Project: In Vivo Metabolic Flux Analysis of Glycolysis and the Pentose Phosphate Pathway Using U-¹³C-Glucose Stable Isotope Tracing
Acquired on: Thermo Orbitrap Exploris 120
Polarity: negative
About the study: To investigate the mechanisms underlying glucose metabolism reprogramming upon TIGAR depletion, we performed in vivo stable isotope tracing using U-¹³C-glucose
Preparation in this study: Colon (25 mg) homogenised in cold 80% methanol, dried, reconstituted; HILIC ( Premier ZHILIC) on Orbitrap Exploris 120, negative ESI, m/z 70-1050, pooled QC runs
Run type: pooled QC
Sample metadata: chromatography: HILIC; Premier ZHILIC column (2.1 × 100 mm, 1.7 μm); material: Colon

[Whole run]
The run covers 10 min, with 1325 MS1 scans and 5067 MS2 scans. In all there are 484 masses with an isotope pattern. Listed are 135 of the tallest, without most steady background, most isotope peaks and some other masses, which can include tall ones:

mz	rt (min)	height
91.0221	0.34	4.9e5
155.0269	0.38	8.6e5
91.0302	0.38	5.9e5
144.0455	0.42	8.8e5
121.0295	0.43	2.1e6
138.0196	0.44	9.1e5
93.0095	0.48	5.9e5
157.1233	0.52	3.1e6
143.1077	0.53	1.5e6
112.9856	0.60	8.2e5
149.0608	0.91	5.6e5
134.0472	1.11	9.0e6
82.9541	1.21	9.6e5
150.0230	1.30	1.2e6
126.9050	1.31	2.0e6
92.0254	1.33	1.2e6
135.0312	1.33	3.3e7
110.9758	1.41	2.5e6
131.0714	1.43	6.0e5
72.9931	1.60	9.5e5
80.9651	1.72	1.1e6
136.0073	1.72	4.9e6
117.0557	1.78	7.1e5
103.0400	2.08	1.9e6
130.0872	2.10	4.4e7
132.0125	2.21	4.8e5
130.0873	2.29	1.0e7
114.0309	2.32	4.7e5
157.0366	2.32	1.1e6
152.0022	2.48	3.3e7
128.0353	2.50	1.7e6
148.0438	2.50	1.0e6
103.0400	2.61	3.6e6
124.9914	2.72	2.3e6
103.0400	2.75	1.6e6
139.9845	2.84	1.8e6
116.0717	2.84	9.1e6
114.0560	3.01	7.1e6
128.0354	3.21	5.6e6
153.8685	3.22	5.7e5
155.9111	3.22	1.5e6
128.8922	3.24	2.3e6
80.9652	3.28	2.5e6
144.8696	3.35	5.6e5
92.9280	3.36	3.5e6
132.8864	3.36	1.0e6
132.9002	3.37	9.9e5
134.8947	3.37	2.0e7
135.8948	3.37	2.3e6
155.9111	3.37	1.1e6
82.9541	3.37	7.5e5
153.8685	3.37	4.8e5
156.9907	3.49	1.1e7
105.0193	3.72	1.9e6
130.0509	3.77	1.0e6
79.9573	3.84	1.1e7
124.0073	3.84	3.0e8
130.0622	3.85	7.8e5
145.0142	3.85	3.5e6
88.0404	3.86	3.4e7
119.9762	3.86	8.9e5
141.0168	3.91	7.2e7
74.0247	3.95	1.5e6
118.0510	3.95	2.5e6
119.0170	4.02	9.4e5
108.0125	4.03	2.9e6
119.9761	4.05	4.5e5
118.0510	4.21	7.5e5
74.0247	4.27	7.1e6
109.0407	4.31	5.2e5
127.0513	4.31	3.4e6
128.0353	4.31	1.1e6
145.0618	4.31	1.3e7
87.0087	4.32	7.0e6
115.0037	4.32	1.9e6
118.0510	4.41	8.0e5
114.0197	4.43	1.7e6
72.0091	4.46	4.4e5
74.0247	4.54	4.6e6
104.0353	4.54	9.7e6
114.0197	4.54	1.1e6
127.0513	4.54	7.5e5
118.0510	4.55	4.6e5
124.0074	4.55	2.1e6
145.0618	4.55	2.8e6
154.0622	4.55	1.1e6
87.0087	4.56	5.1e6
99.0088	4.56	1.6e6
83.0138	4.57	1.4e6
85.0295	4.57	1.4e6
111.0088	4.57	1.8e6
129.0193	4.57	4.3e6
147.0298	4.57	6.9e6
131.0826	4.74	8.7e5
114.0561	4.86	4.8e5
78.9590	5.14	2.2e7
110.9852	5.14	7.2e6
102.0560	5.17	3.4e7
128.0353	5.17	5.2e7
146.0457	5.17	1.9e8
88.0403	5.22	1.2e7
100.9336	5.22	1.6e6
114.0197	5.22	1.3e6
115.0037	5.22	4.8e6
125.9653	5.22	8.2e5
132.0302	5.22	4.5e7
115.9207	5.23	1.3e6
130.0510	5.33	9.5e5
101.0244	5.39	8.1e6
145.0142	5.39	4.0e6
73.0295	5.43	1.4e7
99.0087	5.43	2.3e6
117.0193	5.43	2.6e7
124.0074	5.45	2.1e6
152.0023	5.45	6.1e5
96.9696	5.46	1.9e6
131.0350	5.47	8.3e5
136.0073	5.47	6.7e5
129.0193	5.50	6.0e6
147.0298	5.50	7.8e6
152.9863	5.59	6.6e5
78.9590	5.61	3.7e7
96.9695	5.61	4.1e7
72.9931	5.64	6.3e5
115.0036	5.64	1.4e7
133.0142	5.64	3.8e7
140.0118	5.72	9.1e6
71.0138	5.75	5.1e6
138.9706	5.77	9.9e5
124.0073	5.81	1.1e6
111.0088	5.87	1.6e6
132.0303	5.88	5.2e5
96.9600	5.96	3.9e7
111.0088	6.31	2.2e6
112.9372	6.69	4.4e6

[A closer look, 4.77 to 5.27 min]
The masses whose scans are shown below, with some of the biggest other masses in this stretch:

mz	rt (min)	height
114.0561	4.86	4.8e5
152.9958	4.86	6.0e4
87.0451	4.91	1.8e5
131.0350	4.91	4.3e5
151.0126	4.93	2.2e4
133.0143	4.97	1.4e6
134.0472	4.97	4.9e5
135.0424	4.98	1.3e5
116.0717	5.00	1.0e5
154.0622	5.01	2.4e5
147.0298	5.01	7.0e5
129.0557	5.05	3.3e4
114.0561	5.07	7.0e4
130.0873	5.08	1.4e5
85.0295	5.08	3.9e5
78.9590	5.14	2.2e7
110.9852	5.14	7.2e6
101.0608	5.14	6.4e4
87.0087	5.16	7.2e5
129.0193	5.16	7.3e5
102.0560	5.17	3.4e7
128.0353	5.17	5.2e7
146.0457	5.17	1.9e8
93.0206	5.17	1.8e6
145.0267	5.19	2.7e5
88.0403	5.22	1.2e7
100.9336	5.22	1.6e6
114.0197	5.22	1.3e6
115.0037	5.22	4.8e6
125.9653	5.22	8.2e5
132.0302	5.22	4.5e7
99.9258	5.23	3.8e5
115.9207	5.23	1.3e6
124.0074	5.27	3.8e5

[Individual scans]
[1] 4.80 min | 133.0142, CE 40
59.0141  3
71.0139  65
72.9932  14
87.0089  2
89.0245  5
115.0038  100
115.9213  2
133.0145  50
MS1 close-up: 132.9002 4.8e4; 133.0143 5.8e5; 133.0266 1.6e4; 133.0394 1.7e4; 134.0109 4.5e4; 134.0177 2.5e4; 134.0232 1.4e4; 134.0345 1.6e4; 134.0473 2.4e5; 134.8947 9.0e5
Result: Putatively Malic acid (C4H6O5, [M-H]-): O=C(O)CC(O)C(=O)O.
Peak assignments:
133.0145 C4H5O5- precursor
115.0038 C4H3O4-
89.0245 C3H5O3-
87.0089 C3H3O3-
72.9932 C2HO3-
71.0139 C3H3O2-

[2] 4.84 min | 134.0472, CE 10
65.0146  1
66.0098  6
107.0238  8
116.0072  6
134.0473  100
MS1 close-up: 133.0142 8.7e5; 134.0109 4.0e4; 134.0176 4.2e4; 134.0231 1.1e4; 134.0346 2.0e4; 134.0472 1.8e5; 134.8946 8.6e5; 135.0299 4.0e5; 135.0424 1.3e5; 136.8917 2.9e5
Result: The ion is C5H4N5-.
Peak assignments:
134.0473 C5H4N5- precursor
65.0146 C3HN2-

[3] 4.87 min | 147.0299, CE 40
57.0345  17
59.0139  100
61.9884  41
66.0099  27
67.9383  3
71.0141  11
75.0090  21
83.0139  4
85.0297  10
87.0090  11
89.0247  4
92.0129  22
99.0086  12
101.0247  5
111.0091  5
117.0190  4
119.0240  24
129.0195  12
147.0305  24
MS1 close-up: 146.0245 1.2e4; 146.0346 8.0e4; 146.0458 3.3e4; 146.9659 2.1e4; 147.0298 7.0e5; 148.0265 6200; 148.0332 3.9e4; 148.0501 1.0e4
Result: The ion is C5H7O5-.
Peak assignments:
147.0305 C5H7O5- precursor
129.0195 C5H5O4-
117.0190 C4H5O4-
111.0091 C5H3O3-
101.0247 C4H5O3-
99.0086 C4H3O3-
87.0090 C3H3O3-
85.0297 C4H5O2-
83.0139 C4H3O2-
75.0090 C2H3O3-
71.0141 C3H3O2-
59.0139 C2H3O2-
57.0345 C3H5O-

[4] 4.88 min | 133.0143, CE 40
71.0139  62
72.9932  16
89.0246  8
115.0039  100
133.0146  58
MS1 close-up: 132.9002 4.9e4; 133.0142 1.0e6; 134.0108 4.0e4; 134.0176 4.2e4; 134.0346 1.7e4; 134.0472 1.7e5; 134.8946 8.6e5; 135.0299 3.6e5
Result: The ion is C4H5O5-.
Peak assignments:
133.0146 C4H5O5- precursor
115.0039 C4H3O4-
89.0246 C3H5O3-
72.9932 C2HO3-
71.0139 C3H3O2-

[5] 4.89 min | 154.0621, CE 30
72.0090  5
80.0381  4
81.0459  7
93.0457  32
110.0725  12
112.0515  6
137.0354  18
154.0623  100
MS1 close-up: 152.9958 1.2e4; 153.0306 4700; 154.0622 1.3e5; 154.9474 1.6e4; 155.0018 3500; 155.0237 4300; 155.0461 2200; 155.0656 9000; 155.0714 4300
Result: Putatively histidine (C6H9N3O2, [M-H]-): NC(Cc1c[nH]cn1)C(=O)O.
Peak assignments:
154.0623 C6H8N3O2- precursor
137.0354 C6H5N2O2-
110.0725 C5H8N3-
93.0457 C5H5N2-
81.0459 C4H5N2- from *Cc1c[nH]cn1
80.0381 C4H4N2-•

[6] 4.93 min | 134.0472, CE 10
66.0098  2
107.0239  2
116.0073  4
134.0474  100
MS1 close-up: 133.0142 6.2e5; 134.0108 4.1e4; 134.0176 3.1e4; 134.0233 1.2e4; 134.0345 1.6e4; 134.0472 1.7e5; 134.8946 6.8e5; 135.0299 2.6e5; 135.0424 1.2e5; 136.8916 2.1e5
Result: The ion is C5H4N5-.

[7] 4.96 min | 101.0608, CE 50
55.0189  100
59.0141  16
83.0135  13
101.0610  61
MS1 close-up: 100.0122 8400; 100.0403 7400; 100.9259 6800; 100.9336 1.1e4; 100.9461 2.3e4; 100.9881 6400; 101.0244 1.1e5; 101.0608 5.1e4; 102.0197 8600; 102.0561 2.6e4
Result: [M-H]- of C5H10O2; best candidate, uncertain: Ethyl propionate, CCOC(=O)CC. The spectrum may be mixed.
Chance of each structure for C5H10O2 [M-H]-:
Ethyl propionate, CCOC(=O)CC: 62%
2-methylbutanoate, CCC(C)C(=O)O: 4%
none of these: 34%
Peak assignments:
101.0610 C5H9O2- precursor
59.0141 C2H3O2-
55.0189 C3H3O-

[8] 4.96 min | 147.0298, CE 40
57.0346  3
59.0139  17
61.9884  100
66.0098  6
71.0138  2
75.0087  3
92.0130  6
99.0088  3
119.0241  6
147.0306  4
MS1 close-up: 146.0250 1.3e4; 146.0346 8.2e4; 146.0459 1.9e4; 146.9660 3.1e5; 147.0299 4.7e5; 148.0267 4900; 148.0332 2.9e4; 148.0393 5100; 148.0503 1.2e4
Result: The ion is C5H7O5-. Much of the strong signal is not assigned to this ion.

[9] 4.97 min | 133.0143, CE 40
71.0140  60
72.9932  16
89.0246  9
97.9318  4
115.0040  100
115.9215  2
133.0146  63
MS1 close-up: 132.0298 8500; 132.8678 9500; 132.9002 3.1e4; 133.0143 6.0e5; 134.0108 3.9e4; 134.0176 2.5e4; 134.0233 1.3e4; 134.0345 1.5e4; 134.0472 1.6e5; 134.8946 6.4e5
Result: The ion is C4H5O5-.
Peak assignments:
133.0146 C4H5O5- precursor
115.0040 C4H3O4-
89.0246 C3H5O3-
72.9932 C2HO3-
71.0140 C3H3O2-

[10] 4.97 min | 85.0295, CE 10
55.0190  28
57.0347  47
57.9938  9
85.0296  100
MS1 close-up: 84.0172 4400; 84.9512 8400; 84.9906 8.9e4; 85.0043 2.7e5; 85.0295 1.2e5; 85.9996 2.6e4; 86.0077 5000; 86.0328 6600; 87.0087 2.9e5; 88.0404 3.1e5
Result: [M-H]- of C4H6O2; best candidate, uncertain: Methacrylic acid, C=C(C)C(=O)O. The spectrum may be mixed.
Chance of each structure for C4H6O2 [M-H]-:
Methacrylic acid, C=C(C)C(=O)O: 53%
Crotonic acid, CC=CC(=O)O: 14%
none of these: 33%
Peak assignments:
85.0296 C4H5O2- precursor
57.0347 C3H5O-
55.0190 C3H3O-

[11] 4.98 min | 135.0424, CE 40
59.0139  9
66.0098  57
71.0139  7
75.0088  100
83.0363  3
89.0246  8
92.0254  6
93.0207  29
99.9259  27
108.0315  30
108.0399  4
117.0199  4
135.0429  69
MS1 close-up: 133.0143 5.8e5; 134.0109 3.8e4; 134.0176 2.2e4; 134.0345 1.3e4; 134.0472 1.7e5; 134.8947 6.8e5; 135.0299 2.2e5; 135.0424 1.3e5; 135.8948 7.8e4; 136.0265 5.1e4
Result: Ion C4H3N6-, likely [M-H]- of C4H4N6; structure open. The spectrum may be mixed.

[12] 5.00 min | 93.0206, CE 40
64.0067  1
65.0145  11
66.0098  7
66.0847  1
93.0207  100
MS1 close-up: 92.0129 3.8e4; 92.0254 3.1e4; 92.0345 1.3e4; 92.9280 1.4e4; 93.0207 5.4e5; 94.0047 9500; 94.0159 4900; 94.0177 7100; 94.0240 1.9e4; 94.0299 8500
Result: Ion C3HN4-, likely [M-H]- of C3H2N4; structure open.

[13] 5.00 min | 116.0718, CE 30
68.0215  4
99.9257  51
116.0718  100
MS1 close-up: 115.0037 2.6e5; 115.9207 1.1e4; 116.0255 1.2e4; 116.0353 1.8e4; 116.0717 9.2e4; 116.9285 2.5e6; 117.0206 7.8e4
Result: The ion is C5H10NO2-. This scan alone may not settle the call.

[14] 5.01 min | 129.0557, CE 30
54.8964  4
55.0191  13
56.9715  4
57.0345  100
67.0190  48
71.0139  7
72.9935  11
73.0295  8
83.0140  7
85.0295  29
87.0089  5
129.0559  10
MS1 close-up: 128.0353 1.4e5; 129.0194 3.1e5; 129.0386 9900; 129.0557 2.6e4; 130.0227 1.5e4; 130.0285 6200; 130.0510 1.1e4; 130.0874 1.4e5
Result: The ion is C6H9O3-. This scan alone may not settle the call. The spectrum may be mixed.
Peak assignments:
129.0559 C6H9O3- precursor
87.0089 C3H3O3-
85.0295 C4H5O2-
83.0140 C4H3O2-
73.0295 C3H5O2-
72.9935 C2HO3-
71.0139 C3H3O2-
67.0190 C4H3O-
57.0345 C3H5O-
55.0191 C3H3O-

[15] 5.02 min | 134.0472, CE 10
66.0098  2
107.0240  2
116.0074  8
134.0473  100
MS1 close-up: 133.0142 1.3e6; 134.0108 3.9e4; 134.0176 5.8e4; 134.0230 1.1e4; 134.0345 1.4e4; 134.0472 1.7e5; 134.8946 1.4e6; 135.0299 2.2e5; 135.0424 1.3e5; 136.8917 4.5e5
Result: The ion is C5H4N5-.

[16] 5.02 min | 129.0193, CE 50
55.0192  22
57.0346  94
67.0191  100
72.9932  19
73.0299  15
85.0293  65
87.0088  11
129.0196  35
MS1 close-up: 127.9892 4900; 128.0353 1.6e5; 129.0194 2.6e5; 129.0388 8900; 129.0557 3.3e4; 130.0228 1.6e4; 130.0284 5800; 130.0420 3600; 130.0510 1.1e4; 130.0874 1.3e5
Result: The ion is C5H5O4-.
Peak assignments:
129.0196 C5H5O4- precursor
87.0088 C3H3O3-
85.0293 C4H5O2-
73.0299 C3H5O2-
72.9932 C2HO3-
67.0191 C4H3O-
57.0346 C3H5O-
55.0192 C3H3O-

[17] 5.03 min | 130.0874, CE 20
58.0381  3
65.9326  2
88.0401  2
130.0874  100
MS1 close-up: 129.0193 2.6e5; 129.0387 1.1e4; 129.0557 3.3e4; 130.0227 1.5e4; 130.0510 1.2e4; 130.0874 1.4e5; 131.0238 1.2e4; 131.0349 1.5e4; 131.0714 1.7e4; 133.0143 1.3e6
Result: The ion is C6H12NO2-.

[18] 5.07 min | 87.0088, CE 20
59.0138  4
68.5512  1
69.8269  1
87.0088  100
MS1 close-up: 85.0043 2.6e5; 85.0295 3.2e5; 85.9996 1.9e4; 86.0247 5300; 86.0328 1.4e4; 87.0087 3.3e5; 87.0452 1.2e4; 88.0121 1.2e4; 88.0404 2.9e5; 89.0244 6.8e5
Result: Ion C3H3O3-, likely [M-H]- of C3H4O3; structure open. This scan alone may not settle the call.
Chance of each structure for C3H4O3 [M-H]-:
Pyruvic acid, CC(=O)C(=O)O: 32%
2-hydroxyoxirane-2-carbaldehyde, O=CC1(O)CO1: 5%
none of these: 63%
Peak assignments:
87.0088 C3H3O3- precursor
59.0138 C2H3O2-

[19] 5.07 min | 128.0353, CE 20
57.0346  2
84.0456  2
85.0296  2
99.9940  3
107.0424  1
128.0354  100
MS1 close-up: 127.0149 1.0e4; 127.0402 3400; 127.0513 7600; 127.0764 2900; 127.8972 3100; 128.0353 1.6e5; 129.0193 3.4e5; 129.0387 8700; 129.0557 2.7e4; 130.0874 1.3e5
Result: The ion is C5H6NO3-.
Peak assignments:
128.0354 C5H6NO3- precursor
85.0296 C4H5O2-
84.0456 C4H6NO-
57.0346 C3H5O-

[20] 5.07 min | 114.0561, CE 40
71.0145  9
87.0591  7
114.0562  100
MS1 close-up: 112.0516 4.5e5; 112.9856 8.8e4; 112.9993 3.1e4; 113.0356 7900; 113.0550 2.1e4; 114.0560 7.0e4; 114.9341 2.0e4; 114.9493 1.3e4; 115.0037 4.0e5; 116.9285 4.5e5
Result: Ion C5H8NO2-, likely [M-H]- of C5H9NO2; structure open. This scan alone may not settle the call.
Chance of each structure for C5H9NO2 [M-H]-:
1-methylazetidine-2-carboxylic acid, CN1CCC1C(=O)O: 12%
2-(ethenylamino)propanoic acid, C=CNC(C)C(=O)O: 5%
3-aminocyclobutane-1-carboxylic acid, NC1CC(C(=O)O)C1: 5%
2-aminocyclobutane-1-carboxylic acid, NC1CCC1C(=O)O: 4%
4-methylazetidine-2-carboxylic acid, CC1CC(C(=O)O)N1: 4%
none of these: 70%
Peak assignments:
114.0562 C5H8NO2- precursor
71.0145 C3H3O2-

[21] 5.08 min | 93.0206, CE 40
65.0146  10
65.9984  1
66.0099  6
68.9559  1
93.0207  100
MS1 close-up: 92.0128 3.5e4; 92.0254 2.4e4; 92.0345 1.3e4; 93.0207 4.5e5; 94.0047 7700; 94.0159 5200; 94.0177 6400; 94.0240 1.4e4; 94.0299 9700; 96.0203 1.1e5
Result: Ion C3HN4-, likely [M-H]- of C3H2N4; structure open.

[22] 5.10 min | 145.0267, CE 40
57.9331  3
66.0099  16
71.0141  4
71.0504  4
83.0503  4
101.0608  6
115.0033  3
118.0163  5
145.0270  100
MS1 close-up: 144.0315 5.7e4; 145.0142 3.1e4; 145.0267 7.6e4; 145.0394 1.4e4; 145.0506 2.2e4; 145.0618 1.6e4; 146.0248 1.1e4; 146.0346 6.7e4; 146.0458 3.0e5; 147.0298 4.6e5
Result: Ion formula probably C5HN6-. The call may need more than this one scan. The spectrum may be mixed.

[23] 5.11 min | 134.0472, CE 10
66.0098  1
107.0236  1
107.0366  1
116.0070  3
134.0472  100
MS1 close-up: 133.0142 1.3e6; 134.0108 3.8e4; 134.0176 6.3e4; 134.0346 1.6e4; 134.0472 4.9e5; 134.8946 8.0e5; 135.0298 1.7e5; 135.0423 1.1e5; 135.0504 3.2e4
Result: The ion is C5H4N5-.

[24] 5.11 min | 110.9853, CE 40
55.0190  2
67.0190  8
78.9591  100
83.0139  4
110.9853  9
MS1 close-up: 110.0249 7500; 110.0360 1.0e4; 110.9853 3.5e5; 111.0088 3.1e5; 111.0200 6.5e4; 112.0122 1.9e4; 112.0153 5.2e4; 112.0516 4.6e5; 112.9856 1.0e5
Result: Likely Methyl dihydrogen phosphate, COP(=O)(O)O (CH5O4P, [M-H]-). The spectrum may be mixed.
Chance of each structure for CH5O4P [M-H]-:
Methyl dihydrogen phosphate, COP(=O)(O)O: 74%
none of these: 26%
Peak assignments:
110.9853 CH4O4P- precursor
78.9591 O3P- metaphosphate

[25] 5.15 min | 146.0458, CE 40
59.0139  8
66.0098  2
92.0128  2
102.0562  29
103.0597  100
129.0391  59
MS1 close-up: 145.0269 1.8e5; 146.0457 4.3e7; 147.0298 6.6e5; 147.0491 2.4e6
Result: The ion is C5H8NO4-. Much of the strong signal is not assigned to this ion.

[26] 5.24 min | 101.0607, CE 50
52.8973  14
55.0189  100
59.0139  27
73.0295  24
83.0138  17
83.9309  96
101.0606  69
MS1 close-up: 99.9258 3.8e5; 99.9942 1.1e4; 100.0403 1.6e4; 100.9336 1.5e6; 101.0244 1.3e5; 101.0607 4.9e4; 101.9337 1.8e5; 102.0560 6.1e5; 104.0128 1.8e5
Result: Ion C5H9O2-, likely [M-H]- of C5H10O2; structure open.
Chance of each structure for C5H10O2 [M-H]-:
Ethyl propionate, CCOC(=O)CC: 43%
2-methylbutanoate, CCC(C)C(=O)O: 6%
Propyl acetate, CCCOC(C)=O: 5%
Butyl formate, CCCCOC=O: 4%
none of these: 42%
Peak assignments:
101.0606 C5H9O2- precursor
73.0295 C3H5O2-
59.0139 C2H3O2-
55.0189 C3H3O-

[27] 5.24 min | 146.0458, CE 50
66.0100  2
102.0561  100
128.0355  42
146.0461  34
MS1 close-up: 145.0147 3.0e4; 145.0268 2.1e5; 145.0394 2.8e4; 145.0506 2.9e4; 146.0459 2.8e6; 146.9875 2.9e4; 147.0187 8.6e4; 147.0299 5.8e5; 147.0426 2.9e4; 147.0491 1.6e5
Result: glutamic acid, NC(CCC(=O)O)C(=O)O; C5H9NO4, [M-H]-. No standard was run.
Chance of each structure for C5H9NO4 [M-H]-:
glutamic acid, NC(CCC(=O)O)C(=O)O: 96%
none of these: 4%
Peak assignments:
146.0461 C5H8NO4- precursor
128.0355 C5H6NO3-
102.0561 C4H8NO2-

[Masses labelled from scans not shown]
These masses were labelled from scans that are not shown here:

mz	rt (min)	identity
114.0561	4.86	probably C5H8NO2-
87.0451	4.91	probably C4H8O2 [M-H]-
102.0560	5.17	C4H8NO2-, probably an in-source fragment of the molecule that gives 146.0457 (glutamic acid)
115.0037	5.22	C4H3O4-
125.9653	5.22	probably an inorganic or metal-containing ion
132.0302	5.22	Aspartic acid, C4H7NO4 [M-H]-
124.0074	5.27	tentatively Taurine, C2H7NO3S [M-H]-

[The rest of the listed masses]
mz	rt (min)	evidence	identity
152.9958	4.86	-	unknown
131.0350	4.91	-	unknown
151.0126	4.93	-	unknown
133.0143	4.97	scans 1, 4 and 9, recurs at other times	putatively Malic acid, C4H6O5 [M-H]- (perhaps background, or a peak's tail)
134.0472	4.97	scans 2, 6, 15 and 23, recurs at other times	C5H4N5- (perhaps background, or a peak's tail)
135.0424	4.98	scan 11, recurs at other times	probably C4H4N6 [M-H]- (the spectrum may be mixed) (perhaps background, or a peak's tail)
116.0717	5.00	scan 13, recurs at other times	probably C5H10NO2- (perhaps background, or a peak's tail)
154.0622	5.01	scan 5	putatively histidine, C6H9N3O2 [M-H]-
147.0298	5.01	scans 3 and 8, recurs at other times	C5H7O5- (perhaps background, or a peak's tail)
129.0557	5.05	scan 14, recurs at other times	probably C6H9O3- (the spectrum may be mixed) (perhaps background, or a peak's tail)
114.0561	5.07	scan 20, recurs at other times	probably C5H9NO2 [M-H]- (perhaps background, or a peak's tail)
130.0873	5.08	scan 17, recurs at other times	probably C6H12NO2- (perhaps background, or a peak's tail)
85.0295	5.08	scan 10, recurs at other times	tentatively Methacrylic acid, C4H6O2 [M-H]- (the spectrum may be mixed), usually a lab contaminant (perhaps background, or a peak's tail)
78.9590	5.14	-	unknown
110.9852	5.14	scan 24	likely Methyl dihydrogen phosphate, CH5O4P [M-H]- (the spectrum may be mixed)
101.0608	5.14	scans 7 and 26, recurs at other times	tentatively Ethyl propionate, C5H10O2 [M-H]- (the spectrum may be mixed) (perhaps background, or a peak's tail)
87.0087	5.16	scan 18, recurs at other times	probably C3H4O3 [M-H]- (perhaps background, or a peak's tail)
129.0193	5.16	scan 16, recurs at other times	C5H5O4- (perhaps background, or a peak's tail)
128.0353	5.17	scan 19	C5H6NO3-
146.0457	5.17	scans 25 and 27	glutamic acid, C5H9NO4 [M-H]-
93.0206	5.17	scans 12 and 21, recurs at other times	probably C3H2N4 [M-H]- (perhaps background, or a peak's tail)
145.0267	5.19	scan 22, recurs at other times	tentatively C5HN6- (the spectrum may be mixed) (perhaps background, or a peak's tail)
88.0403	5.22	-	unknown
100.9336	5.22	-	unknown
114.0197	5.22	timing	probably [M-H-H2O]- of the molecule that gives 132.0302 (Aspartic acid)
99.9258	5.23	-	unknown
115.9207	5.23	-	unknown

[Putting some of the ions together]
- At 5.17 min, 2 masses probably come from one molecule, glutamic acid (C5H9NO4): 146.0457 [M-H]- and 102.0560 fragment.
- At 5.22 min, 2 masses probably come from one molecule, Aspartic acid (C4H7NO4): 132.0302 [M-H]- and 114.0197 [M-H-H2O]-.